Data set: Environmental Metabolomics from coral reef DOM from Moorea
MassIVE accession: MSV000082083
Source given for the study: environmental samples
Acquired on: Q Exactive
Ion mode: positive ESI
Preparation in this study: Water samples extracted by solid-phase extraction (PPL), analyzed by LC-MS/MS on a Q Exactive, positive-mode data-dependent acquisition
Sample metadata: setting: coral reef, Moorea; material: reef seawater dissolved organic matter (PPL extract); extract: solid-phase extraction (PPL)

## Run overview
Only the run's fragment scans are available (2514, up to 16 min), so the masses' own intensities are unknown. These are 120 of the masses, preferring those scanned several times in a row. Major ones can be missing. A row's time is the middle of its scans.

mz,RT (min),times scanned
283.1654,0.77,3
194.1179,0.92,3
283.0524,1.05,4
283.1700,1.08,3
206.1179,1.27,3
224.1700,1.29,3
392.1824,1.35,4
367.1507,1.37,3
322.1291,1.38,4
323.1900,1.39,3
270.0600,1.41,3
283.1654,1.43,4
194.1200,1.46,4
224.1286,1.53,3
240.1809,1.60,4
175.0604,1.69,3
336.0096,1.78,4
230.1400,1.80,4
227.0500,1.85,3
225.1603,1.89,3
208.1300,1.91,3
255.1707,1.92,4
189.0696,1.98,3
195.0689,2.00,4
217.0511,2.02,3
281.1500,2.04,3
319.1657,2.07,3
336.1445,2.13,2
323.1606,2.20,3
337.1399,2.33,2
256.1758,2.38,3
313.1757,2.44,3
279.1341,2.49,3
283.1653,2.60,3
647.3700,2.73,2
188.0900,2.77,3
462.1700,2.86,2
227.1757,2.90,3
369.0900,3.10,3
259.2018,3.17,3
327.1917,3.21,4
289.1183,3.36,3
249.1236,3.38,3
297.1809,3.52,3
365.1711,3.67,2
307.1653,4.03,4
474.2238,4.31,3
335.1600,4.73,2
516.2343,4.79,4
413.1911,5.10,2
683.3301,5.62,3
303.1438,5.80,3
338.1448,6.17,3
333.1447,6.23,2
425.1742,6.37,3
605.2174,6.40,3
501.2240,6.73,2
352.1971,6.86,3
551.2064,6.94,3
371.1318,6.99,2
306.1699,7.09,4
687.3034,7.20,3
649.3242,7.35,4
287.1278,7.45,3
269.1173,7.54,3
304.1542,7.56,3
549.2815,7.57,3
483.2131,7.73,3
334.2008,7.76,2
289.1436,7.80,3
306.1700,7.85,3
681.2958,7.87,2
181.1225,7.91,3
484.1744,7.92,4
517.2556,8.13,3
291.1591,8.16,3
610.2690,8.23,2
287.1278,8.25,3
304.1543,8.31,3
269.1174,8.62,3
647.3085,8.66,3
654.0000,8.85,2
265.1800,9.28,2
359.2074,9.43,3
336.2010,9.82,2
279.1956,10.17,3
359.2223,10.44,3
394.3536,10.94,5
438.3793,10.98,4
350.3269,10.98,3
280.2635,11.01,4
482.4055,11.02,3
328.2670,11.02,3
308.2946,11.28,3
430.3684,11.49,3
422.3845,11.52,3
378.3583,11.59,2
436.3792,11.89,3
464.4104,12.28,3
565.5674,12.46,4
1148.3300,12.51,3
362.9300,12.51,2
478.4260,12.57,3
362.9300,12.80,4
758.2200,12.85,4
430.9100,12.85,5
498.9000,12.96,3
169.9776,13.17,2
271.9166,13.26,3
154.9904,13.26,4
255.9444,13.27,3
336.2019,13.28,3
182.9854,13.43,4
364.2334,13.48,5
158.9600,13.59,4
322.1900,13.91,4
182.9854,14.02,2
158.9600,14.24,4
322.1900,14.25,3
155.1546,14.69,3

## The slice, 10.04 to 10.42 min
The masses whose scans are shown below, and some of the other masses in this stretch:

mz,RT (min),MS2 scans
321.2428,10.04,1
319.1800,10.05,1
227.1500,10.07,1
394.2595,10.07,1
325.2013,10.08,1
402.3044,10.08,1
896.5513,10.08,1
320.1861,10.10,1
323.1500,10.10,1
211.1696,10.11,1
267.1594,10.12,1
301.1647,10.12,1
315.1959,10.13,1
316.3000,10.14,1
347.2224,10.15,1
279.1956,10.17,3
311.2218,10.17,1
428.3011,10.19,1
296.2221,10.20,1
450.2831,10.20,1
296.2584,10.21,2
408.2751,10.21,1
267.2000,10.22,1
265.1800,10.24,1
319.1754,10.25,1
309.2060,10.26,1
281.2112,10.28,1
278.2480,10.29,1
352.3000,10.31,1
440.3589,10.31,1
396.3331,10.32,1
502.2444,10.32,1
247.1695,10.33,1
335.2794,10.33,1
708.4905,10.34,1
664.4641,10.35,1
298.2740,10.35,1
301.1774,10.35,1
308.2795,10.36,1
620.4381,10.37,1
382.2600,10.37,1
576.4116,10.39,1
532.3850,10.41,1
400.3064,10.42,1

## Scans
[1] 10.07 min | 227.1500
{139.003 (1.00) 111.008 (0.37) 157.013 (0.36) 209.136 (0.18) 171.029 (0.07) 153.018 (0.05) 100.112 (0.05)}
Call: No formula scored well. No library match.

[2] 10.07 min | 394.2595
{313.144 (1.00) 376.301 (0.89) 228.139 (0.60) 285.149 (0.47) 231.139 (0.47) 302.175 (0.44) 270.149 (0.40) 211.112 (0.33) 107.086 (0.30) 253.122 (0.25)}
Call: Tentative composition C22H36NO5+.
Assigned peaks: m/z 107.086 C8H11+; m/z 211.112 C15H15O+; m/z 231.139 C15H19O2+

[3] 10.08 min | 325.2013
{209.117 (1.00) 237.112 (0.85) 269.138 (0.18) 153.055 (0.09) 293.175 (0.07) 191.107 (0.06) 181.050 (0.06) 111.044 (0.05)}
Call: Tentative composition C18H29O5+.
Assigned peaks: m/z 111.044 C6H7O2+; m/z 153.055 C8H9O3+; m/z 181.050 C9H9O4+; m/z 191.107 C12H15O2+; m/z 209.117 C12H17O3+; m/z 237.112 C13H17O4+; m/z 269.138 C14H21O5+; m/z 293.175 C17H25O4+

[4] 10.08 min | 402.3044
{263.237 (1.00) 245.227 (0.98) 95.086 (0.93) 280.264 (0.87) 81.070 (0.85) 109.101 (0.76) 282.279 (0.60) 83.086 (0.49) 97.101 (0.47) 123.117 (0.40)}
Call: Formula candidates: C22H44NO3S+, score 0.86. Top candidate: [M+H]+ of C22H43NO3S. Assuming C22H44NO3S+: fragment formulas: 282.279 C18H36NO+, 280.264 C18H34NO+, 263.237 C18H31O+, 123.117 C9H15+, 109.101 C8H13+, 97.101 C7H13+, 95.086 C7H11+, 83.086 C6H11+, 81.070 C6H9+. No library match.

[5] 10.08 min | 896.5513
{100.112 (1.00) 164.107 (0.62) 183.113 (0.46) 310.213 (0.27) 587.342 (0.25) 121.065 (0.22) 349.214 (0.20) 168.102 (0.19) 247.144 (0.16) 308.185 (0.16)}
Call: Low-mass fragments fit 164.107 C10H14NO+, 121.065 C8H9O+, 100.112 C6H14N+. No formula scored well. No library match.

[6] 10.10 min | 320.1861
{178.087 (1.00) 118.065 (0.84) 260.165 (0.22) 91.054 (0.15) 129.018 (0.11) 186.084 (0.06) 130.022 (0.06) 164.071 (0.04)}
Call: Ion formula C18H26NO4+; adduct and structure open.
Assigned peaks: m/z 91.054 C7H7+; m/z 118.065 C8H8N+; m/z 129.018 C5H5O4+; m/z 164.071 C9H10NO2+; m/z 178.087 C10H12NO2+; m/z 260.165 C16H22NO2+

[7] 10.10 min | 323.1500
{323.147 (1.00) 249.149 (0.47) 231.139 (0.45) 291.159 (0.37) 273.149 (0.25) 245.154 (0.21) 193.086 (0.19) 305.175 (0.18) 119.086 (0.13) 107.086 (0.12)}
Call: Precursor loses C2H2O3 to 249.149. Low-mass fragments fit 119.086 C9H11+, 107.086 C8H11+. Formula candidates: C17H23O6+, score 0.47. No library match.

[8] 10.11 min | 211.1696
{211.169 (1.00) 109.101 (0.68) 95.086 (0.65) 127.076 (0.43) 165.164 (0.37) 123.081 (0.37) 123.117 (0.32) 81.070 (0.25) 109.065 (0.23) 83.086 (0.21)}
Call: Likely formula C13H22O2 ([M+H]+, ion C13H23O2+).
Assigned peaks: m/z 81.070 C6H9+; m/z 83.086 C6H11+; m/z 95.086 C7H11+; m/z 109.065 C7H9O+; m/z 109.101 C8H13+; m/z 123.081 C8H11O+; m/z 123.117 C9H15+; m/z 127.076 C7H11O2+; m/z 165.164 C12H21+; m/z 211.169 precursor

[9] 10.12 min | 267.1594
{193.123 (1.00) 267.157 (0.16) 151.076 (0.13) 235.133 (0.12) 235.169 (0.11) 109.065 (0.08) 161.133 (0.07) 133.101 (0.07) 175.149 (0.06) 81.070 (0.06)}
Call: Likely formula C15H22O4 ([M+H]+, ion C15H23O4+).
Assigned peaks: m/z 81.070 C6H9+; m/z 109.065 C7H9O+; m/z 133.101 C10H13+; m/z 151.076 C9H11O2+; m/z 161.133 C12H17+; m/z 175.149 C13H19+; m/z 193.123 C12H17O2+; m/z 235.133 C14H19O3+; m/z 267.157 precursor

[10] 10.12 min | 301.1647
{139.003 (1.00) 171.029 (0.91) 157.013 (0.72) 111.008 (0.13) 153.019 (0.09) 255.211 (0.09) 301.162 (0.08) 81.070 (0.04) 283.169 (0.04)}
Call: Likely formula C15H24O6 ([M+H]+, ion C15H25O6+).
Assigned peaks: m/z 81.070 C6H9+; m/z 111.008 C5H3O3+; m/z 153.019 C7H5O4+; m/z 157.013 C6H5O5+; m/z 171.029 C7H7O5+; m/z 301.162 precursor
Possible structures for C15H24O6 [M+H]+ (probability): CCCCOC(=O)C=C(CC(=O)OCCCC)C(=O)OC (in silico), p=10%; CCCCOC(=O)CC(=CC(=O)OC)C(=O)OCCCC (in silico), p=6%; something else, p=84%

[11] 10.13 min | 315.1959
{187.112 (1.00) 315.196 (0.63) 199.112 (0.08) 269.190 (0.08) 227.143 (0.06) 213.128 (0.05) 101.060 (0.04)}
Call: Level 2: 1,4a-dimethyl-9-oxo-7-propan-2-yl-3,4,10,10a-tetrahydro-2H-phenanthrene-1-carboxylic acid | C20H26O3 | [M+H]+ | CC(C)c1ccc2c(c1)C(=O)CC1C(C)(C(=O)O)CCCC21C. (Lipids and lipid-like molecules > Prenol lipids).
Assigned peaks: m/z 187.112 C13H15O+; m/z 199.112 C14H15O+; m/z 213.128 C15H17O+; m/z 227.143 C16H19O+; m/z 269.190 C19H25O+; m/z 315.196 precursor

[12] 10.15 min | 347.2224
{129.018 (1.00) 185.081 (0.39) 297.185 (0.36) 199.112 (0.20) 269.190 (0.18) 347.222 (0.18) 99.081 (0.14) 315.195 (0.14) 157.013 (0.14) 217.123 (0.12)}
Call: Ion formula C21H31O4+; adduct and structure open.
Assigned peaks: m/z 99.081 C6H11O+; m/z 129.018 C5H5O4+; m/z 185.081 C9H13O4+; m/z 199.112 C14H15O+; m/z 217.123 C14H17O2+; m/z 269.190 C19H25O+; m/z 297.185 C20H25O2+; m/z 315.195 C20H27O3+; m/z 347.222 precursor

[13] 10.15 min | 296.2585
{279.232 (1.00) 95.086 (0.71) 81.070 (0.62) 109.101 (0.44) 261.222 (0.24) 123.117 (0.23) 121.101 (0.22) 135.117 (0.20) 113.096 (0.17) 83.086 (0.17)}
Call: Ion formula C18H34NO2+; adduct and structure open.
Assigned peaks: m/z 81.070 C6H9+; m/z 83.086 C6H11+; m/z 95.086 C7H11+; m/z 109.101 C8H13+; m/z 113.096 C7H13O+; m/z 121.101 C9H13+; m/z 123.117 C9H15+; m/z 135.117 C10H15+; m/z 261.222 C18H29O+; m/z 279.232 C18H31O2+

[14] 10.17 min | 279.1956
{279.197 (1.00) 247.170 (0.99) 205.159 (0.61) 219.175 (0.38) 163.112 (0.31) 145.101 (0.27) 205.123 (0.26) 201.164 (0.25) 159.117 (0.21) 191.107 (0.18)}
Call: Ion formula C17H27O3+; adduct and structure open.
Assigned peaks: m/z 145.101 C11H13+; m/z 159.117 C12H15+; m/z 163.112 C11H15O+; m/z 191.107 C12H15O2+; m/z 201.164 C15H21+; m/z 205.123 C13H17O2+; m/z 205.159 C14H21O+; m/z 219.175 C15H23O+; m/z 247.170 C16H23O2+; m/z 279.197 precursor

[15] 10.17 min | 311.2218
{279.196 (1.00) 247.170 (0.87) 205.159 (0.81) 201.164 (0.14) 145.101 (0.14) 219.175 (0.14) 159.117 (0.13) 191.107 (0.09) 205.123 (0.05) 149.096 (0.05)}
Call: Likely formula C18H30O4 ([M+H]+, ion C18H31O4+).
Assigned peaks: m/z 145.101 C11H13+; m/z 149.096 C10H13O+; m/z 159.117 C12H15+; m/z 201.164 C15H21+; m/z 205.159 C14H21O+; m/z 219.175 C15H23O+; m/z 247.170 C16H23O2+; m/z 279.196 C17H27O3+

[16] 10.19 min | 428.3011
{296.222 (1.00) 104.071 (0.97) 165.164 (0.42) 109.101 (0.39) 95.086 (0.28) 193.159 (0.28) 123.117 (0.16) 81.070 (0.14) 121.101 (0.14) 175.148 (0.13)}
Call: Likely formula C23H41NO6 ([M+H]+, ion C23H42NO6+). Likely class: Carboxylic acids and derivatives.
Assigned peaks: m/z 81.070 C6H9+; m/z 95.086 C7H11+; m/z 104.071 C4H10NO2+; m/z 109.101 C8H13+; m/z 121.101 C9H13+; m/z 123.117 C9H15+; m/z 165.164 C12H21+; m/z 175.148 C13H19+; m/z 193.159 C13H21O+; m/z 296.222 C17H30NO3+

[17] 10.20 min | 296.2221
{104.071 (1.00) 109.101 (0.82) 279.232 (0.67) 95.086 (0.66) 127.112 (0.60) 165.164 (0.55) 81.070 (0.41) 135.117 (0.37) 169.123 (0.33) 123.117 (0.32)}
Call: Ion formula C17H30NO3+; adduct and structure open.
Assigned peaks: m/z 81.070 C6H9+; m/z 95.086 C7H11+; m/z 104.071 C4H10NO2+; m/z 109.101 C8H13+; m/z 123.117 C9H15+; m/z 127.112 C8H15O+; m/z 135.117 C10H15+; m/z 165.164 C12H21+; m/z 169.123 C10H17O2+

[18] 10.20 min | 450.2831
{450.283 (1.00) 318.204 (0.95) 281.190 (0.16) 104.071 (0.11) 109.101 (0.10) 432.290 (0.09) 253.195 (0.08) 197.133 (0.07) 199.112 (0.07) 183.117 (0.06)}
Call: Comes out with scan 16, and together they fit one molecule, C23H41NO6, as [M+H]+ there and [M+Na]+ here. So this ion is probably C23H41NNaO6+.
Assigned peaks: m/z 104.071 C4H10NO2+; m/z 109.101 C8H13+; m/z 183.117 C14H15+; m/z 197.133 C15H17+; m/z 199.112 C14H15O+; m/z 281.190 C20H25O+; m/z 318.204 C17H29NNaO3+; m/z 450.283 precursor

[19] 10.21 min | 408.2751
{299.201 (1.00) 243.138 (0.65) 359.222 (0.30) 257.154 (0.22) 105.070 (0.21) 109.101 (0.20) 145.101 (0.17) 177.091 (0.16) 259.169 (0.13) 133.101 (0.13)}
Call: Likely formula C23H34O5 ([M+NH4]+, ion C23H38NO5+).
Assigned peaks: m/z 105.070 C8H9+; m/z 109.101 C8H13+; m/z 133.101 C10H13+; m/z 145.101 C11H13+; m/z 177.091 C11H13O2+; m/z 259.169 C17H23O2+; m/z 299.201 C20H27O2+; m/z 359.222 C22H31O4+

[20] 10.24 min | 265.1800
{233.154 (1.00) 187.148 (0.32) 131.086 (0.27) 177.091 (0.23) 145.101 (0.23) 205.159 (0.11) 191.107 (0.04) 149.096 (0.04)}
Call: Likely formula C16H24O3 ([M+H]+, ion C16H25O3+).
Assigned peaks: m/z 131.086 C10H11+; m/z 145.101 C11H13+; m/z 149.096 C10H13O+; m/z 177.091 C11H13O2+; m/z 187.148 C14H19+; m/z 191.107 C12H15O2+; m/z 205.159 C14H21O+; m/z 233.154 C15H21O2+

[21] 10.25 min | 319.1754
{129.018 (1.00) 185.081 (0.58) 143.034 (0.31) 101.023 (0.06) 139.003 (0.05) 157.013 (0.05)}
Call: Likely formula C15H26O7 ([M+H]+, ion C15H27O7+). Likely class: Carboxylic acids and derivatives.
Assigned peaks: m/z 101.023 C4H5O3+; m/z 129.018 C5H5O4+; m/z 143.034 C6H7O4+; m/z 157.013 C6H5O5+; m/z 185.081 C9H13O4+
Possible structures for C15H26O7 [M+H]+ (probability): CCCCOC(=O)CC(O)(CC(=O)OCCCC)C(=O)OC (in silico), p=12%; CCCCOC(=O)CC(O)(CC(=O)OC)C(=O)OCCCC (in silico), p=7%; CCCCOC(CC(=O)OC)(CC(=O)OCCC)C(=O)OC, p=3%; something else, p=78%

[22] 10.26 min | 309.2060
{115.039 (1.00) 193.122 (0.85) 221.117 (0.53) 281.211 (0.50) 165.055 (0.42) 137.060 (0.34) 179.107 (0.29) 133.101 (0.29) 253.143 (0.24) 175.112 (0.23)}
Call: Ion formula C18H29O4+; adduct and structure open.
Assigned peaks: m/z 115.039 C5H7O3+; m/z 133.101 C10H13+; m/z 137.060 C8H9O2+; m/z 165.055 C9H9O3+; m/z 175.112 C12H15O+; m/z 179.107 C11H15O2+; m/z 193.122 C12H17O2+; m/z 221.117 C13H17O3+; m/z 253.143 C14H21O4+; m/z 281.211 C17H29O3+

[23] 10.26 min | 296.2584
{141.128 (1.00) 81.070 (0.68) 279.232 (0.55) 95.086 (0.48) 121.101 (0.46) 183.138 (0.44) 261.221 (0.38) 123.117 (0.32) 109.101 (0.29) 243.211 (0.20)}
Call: Ion formula C18H34NO2+; adduct and structure open.
Assigned peaks: m/z 81.070 C6H9+; m/z 95.086 C7H11+; m/z 109.101 C8H13+; m/z 121.101 C9H13+; m/z 123.117 C9H15+; m/z 141.128 C9H17O+; m/z 183.138 C11H19O2+; m/z 243.211 C18H27+; m/z 261.221 C18H29O+; m/z 279.232 C18H31O2+

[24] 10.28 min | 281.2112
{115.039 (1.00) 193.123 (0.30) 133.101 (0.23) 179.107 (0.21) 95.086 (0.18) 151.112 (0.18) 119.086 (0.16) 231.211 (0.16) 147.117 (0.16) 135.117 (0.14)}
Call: Ion formula C17H29O3+; adduct and structure open.
Assigned peaks: m/z 95.086 C7H11+; m/z 115.039 C5H7O3+; m/z 119.086 C9H11+; m/z 133.101 C10H13+; m/z 135.117 C10H15+; m/z 147.117 C11H15+; m/z 151.112 C10H15O+; m/z 179.107 C11H15O2+; m/z 193.123 C12H17O2+

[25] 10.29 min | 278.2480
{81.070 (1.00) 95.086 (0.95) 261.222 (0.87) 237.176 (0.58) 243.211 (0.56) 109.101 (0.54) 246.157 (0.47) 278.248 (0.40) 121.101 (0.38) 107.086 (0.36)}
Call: Probably FA 18:3 amide, C18H31NO, as [M+H]+.
Assigned peaks: m/z 81.070 C6H9+; m/z 95.086 C7H11+; m/z 107.086 C8H11+; m/z 109.101 C8H13+; m/z 121.101 C9H13+; m/z 243.211 C18H27+; m/z 261.222 C18H29O+; m/z 278.248 precursor

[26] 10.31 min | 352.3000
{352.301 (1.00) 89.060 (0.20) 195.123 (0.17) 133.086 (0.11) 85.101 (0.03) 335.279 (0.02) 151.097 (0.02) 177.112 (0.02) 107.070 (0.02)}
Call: Low-mass fragments fit 151.097 C6H15O4+, 133.086 C6H13O3+, 107.070 C4H11O3+, 89.060 C4H9O2+, 85.101 C6H13+. Commonly read as 133.086 (polyethylene glycol unit), 89.060 (polyethylene glycol unit), though other structures fit. No formula scored well. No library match.

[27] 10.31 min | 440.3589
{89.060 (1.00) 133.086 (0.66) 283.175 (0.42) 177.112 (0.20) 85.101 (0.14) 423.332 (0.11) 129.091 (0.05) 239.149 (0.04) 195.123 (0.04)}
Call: Likely formula C22H46O7 ([M+NH4]+, ion C22H50NO7+). Likely class: Organooxygen compounds.
Assigned peaks: m/z 85.101 C6H13+; m/z 89.060 C4H9O2+; m/z 129.091 C7H13O2+; m/z 133.086 C6H13O3+; m/z 177.112 C8H17O4+; m/z 195.123 C8H19O5+; m/z 239.149 C10H23O6+; m/z 283.175 C12H27O7+; m/z 423.332 C22H47O7+
Possible structures for C22H46O7 [M+NH4]+ (probability): CCCCCCCCCCOCCOCCOCCOCCOCCOCCO, p=44%; CC(C)CCCCCCCOCCOCCOCCOCCOCCOCCO, p=5%; something else, p=51%

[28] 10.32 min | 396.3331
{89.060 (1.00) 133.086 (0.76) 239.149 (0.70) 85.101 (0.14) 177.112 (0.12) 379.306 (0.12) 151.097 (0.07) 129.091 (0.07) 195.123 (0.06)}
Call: [M+NH4]+ of C20H42O6; a weak lead is 2-[2-[2-[2-(2-decoxyethoxy)ethoxy]ethoxy]ethoxy]ethanol, CCCCCCCCCCOCCOCCOCCOCCOCCO or something close to it. Likely class: Organooxygen compounds.
Assigned peaks: m/z 85.101 C6H13+; m/z 89.060 C4H9O2+; m/z 129.091 C7H13O2+; m/z 133.086 C6H13O3+; m/z 151.097 C6H15O4+; m/z 177.112 C8H17O4+; m/z 195.123 C8H19O5+; m/z 239.149 C10H23O6+; m/z 379.306 C20H43O6+

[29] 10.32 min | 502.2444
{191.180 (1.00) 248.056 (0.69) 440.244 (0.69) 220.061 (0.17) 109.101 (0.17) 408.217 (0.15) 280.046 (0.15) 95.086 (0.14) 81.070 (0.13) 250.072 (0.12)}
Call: Ion formula C27H36NO8+; adduct and structure open.
Assigned peaks: m/z 81.070 C6H9+; m/z 95.086 C7H11+; m/z 109.101 C8H13+; m/z 191.180 C14H23+; m/z 220.061 C11H10NO4+; m/z 248.056 C12H10NO5+; m/z 250.072 C12H12NO5+; m/z 280.046 C12H10NO7+; m/z 408.217 C25H30NO4+; m/z 440.244 C26H34NO5+

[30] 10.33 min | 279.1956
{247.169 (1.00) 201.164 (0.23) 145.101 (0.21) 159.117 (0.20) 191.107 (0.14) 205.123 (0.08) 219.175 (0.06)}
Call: Ion formula C17H27O3+; adduct and structure open.
Assigned peaks: m/z 145.101 C11H13+; m/z 159.117 C12H15+; m/z 191.107 C12H15O2+; m/z 201.164 C15H21+; m/z 205.123 C13H17O2+; m/z 219.175 C15H23O+; m/z 247.169 C16H23O2+

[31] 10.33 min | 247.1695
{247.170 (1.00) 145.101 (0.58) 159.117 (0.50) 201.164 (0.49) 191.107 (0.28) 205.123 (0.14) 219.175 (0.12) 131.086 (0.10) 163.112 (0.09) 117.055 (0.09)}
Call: Ion formula C16H23O2+; adduct and structure open.
Assigned peaks: m/z 131.086 C10H11+; m/z 145.101 C11H13+; m/z 159.117 C12H15+; m/z 163.112 C11H15O+; m/z 191.107 C12H15O2+; m/z 201.164 C15H21+; m/z 205.123 C13H17O2+; m/z 219.175 C15H23O+; m/z 247.170 precursor

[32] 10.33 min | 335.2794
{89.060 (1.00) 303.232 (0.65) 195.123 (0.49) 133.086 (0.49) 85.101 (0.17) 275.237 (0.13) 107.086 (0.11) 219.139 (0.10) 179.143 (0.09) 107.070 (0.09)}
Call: Likely formula C18H38O5 ([M+H]+, ion C18H39O5+). Likely class: Organooxygen compounds.
Assigned peaks: m/z 85.101 C6H13+; m/z 107.070 C4H11O3+; m/z 107.086 C8H11+; m/z 179.143 C12H19O+; m/z 195.123 C8H19O5+
Possible structures for C18H38O5 [M+H]+ (probability): 2-[2-[2-(2-decoxyethoxy)ethoxy]ethoxy]ethanol, CCCCCCCCCCOCCOCCOCCOCCO, p=18%; something else, p=82%

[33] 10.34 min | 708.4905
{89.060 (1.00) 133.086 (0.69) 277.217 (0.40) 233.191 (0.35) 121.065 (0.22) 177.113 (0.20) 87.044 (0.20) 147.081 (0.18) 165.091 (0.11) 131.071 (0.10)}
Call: Tentatively Octoxynol-11, CC(C)(C)CC(C)(C)c1ccc(OCCOCCOCCOCCOCCOCCOCCOCCOCCOCCOCCO)cc1 (C36H66O12, [M+NH4]+).
Assigned peaks: m/z 87.044 C4H7O2+; m/z 89.060 C4H9O2+; m/z 121.065 C8H9O+; m/z 131.071 C6H11O3+; m/z 133.086 C6H13O3+; m/z 147.081 C10H11O+; m/z 165.091 C10H13O2+; m/z 177.113 C8H17O4+; m/z 233.191 C16H25O+; m/z 277.217 C18H29O2+
Possible structures for C36H66O12 [M+NH4]+ (probability): Octoxynol-11, CC(C)(C)CC(C)(C)c1ccc(OCCOCCOCCOCCOCCOCCOCCOCCOCCOCCOCCO)cc1, p=57%; CCCCCCCCc1ccc(OCCOCCOCCOCCOCCOCCOCCOCCOCCOCCOCCO)cc1, p=8%; something else, p=35%

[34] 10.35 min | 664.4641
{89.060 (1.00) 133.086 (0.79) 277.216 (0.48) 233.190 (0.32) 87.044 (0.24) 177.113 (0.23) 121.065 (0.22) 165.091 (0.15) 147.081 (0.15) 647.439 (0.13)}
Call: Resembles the [M+NH4]+ spectrum of Nonoxynol-9 (CCCCCCCCCc1ccc(OCCOCCOCCOCCOCCOCCOCCOCCOCCO)cc1, m/z 634.4525); the precursor differs by +CH2O. Ion C34H66NO11+, neutral C34H62O11. The link is tentative.
Assigned peaks: m/z 87.044 C4H7O2+; m/z 89.060 C4H9O2+; m/z 121.065 C8H9O+; m/z 133.086 C6H13O3+; m/z 147.081 C10H11O+; m/z 165.091 C10H13O2+; m/z 177.113 C8H17O4+; m/z 277.216 C18H29O2+; m/z 647.439 C34H63O11+

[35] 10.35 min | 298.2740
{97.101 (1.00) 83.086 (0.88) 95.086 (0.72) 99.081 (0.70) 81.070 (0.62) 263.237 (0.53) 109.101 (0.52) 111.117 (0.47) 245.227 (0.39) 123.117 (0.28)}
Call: Ion formula C18H36NO2+; adduct and structure open. Likely class: Fatty Acyls.
Assigned peaks: m/z 81.070 C6H9+; m/z 83.086 C6H11+; m/z 95.086 C7H11+; m/z 97.101 C7H13+; m/z 99.081 C6H11O+; m/z 109.101 C8H13+; m/z 111.117 C8H15+; m/z 123.117 C9H15+; m/z 245.227 C18H29+; m/z 263.237 C18H31O+

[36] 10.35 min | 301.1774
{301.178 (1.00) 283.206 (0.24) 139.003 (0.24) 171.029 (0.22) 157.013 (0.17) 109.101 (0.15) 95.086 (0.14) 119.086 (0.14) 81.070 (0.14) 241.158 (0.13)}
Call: Likely formula C17H26O3 ([M+Na]+, ion C17H26NaO3+). A better scan would help confirm this.
Assigned peaks: m/z 81.070 C6H9+; m/z 95.086 C7H11+; m/z 109.101 C8H13+; m/z 119.086 C9H11+; m/z 241.158 C17H21O+; m/z 301.178 precursor

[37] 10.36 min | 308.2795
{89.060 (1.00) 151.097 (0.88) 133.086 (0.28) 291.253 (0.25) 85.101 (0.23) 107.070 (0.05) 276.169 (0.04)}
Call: [M+NH4]+ of C16H34O4; a weak lead is 2-[2-(2-decoxyethoxy)ethoxy]ethanol, CCCCCCCCCCOCCOCCOCCO or something close to it. Likely class: Organooxygen compounds.
Assigned peaks: m/z 85.101 C6H13+; m/z 107.070 C4H11O3+; m/z 151.097 C6H15O4+; m/z 291.253 C16H35O4+

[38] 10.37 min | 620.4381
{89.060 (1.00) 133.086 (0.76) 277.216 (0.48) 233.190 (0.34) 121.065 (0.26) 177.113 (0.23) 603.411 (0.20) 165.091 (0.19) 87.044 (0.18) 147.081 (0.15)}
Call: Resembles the [M+NH4]+ spectrum of Nonoxynol-9 (CCCCCCCCCc1ccc(OCCOCCOCCOCCOCCOCCOCCOCCOCCO)cc1, m/z 634.4525); the precursor differs by -CH2. So [M+NH4]+ of C32H58O10. Probably one CH2 fewer (demethylated form or lower homolog); the site is not known. The link is tentative.
Assigned peaks: m/z 87.044 C4H7O2+; m/z 89.060 C4H9O2+; m/z 121.065 C8H9O+; m/z 133.086 C6H13O3+; m/z 147.081 C10H11O+; m/z 165.091 C10H13O2+; m/z 177.113 C8H17O4+; m/z 233.190 C16H25O+; m/z 277.216 C18H29O2+; m/z 603.411 C32H59O10+

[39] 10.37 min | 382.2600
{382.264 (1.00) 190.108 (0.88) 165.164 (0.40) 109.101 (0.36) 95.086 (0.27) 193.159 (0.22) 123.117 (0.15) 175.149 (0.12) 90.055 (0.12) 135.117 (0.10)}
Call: Tentative composition C21H36NO5+.
Assigned peaks: m/z 90.055 C3H8NO2+; m/z 95.086 C7H11+; m/z 109.101 C8H13+; m/z 123.117 C9H15+; m/z 135.117 C10H15+; m/z 165.164 C12H21+; m/z 175.149 C13H19+; m/z 190.108 C8H16NO4+; m/z 193.159 C13H21O+

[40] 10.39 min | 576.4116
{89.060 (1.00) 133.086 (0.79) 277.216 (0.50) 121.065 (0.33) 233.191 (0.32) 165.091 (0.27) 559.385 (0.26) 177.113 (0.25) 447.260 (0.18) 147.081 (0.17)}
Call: Tentatively Anapoe-X-114, CC(C)(C)CC(C)(C)c1ccc(OCCOCCOCCOCCOCCOCCOCCOCCO)cc1 (C30H54O9, [M+NH4]+).
Assigned peaks: m/z 89.060 C4H9O2+; m/z 121.065 C8H9O+; m/z 133.086 C6H13O3+; m/z 147.081 C10H11O+; m/z 165.091 C10H13O2+; m/z 177.113 C8H17O4+; m/z 233.191 C16H25O+; m/z 277.216 C18H29O2+; m/z 447.260 C22H39O9+; m/z 559.385 C30H55O9+
Possible structures for C30H54O9 [M+NH4]+ (probability): Anapoe-X-114, CC(C)(C)CC(C)(C)c1ccc(OCCOCCOCCOCCOCCOCCOCCOCCO)cc1, p=53%; CCCCCCCCc1ccc(OCCOCCOCCOCCOCCOCCOCCOCCO)cc1, p=11%; something else, p=36%

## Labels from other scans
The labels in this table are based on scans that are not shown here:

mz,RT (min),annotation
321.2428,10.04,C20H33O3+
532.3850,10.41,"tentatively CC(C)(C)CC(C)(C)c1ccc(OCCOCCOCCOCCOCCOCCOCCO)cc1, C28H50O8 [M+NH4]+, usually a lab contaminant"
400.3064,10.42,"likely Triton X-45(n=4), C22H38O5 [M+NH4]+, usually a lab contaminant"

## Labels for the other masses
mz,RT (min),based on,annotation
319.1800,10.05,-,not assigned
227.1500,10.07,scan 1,not assigned
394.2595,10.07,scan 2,tentatively C22H36NO5+
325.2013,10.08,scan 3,tentatively C18H29O5+
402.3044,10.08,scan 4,not assigned
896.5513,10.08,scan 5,not assigned
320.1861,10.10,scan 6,C18H26NO4+
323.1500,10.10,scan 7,not assigned
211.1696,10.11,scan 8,probably C13H22O2 [M+H]+
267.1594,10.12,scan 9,probably C15H22O4 [M+H]+
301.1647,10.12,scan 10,probably C15H24O6 [M+H]+
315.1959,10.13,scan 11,"putatively 1,4a-dimethyl-9-oxo-7-propan-2-yl-3,4,10,10a-tetrahydro-2H-phenanthrene-1-carboxylic acid, C20H26O3 [M+H]+"
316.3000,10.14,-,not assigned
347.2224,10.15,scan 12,C21H31O4+
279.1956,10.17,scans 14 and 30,C17H27O3+
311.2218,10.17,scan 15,probably C18H30O4 [M+H]+
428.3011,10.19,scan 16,probably C23H41NO6 [M+H]+
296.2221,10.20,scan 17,C17H30NO3+
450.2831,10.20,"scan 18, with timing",probably [M+Na]+ of the molecule that gives 428.3011 (C23H41NO6)
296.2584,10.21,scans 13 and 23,C18H34NO2+
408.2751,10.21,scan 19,probably C23H34O5 [M+NH4]+
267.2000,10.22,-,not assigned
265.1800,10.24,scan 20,probably C16H24O3 [M+H]+
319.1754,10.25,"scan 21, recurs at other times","probably C15H26O7 [M+H]+ (perhaps background, or a peak's tail)"
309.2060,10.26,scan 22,C18H29O4+
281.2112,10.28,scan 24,C17H29O3+
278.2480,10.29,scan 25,"likely FA 18:3 amide, C18H31NO [M+H]+"
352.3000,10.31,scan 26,not assigned
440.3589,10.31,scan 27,probably C22H46O7 [M+NH4]+
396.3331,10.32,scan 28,"tentatively 2-[2-[2-[2-(2-decoxyethoxy)ethoxy]ethoxy]ethoxy]ethanol or an isomer, C20H42O6 [M+NH4]+, usually a lab contaminant"
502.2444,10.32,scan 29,C27H36NO8+
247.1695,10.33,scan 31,C16H23O2+
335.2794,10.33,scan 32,probably C18H38O5 [M+H]+
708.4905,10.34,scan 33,"tentatively Octoxynol-11, C36H66O12 [M+NH4]+, usually a lab contaminant"
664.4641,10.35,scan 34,probably C34H62O11 [M+NH4]+
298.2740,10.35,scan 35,C18H36NO2+
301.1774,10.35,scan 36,probably C17H26O3 [M+Na]+
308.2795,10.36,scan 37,"tentatively 2-[2-(2-decoxyethoxy)ethoxy]ethanol or an isomer, C16H34O4 [M+NH4]+, usually a lab contaminant"
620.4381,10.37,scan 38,probably C32H58O10 [M+NH4]+
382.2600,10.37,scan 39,tentatively C21H36NO5+
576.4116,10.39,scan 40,"tentatively Anapoe-X-114, C30H54O9 [M+NH4]+, usually a lab contaminant"

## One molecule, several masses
- At 10.19 min, 2 masses probably come from one molecule, C23H41NO6: 428.3011 [M+H]+ and 450.2831 [M+Na]+.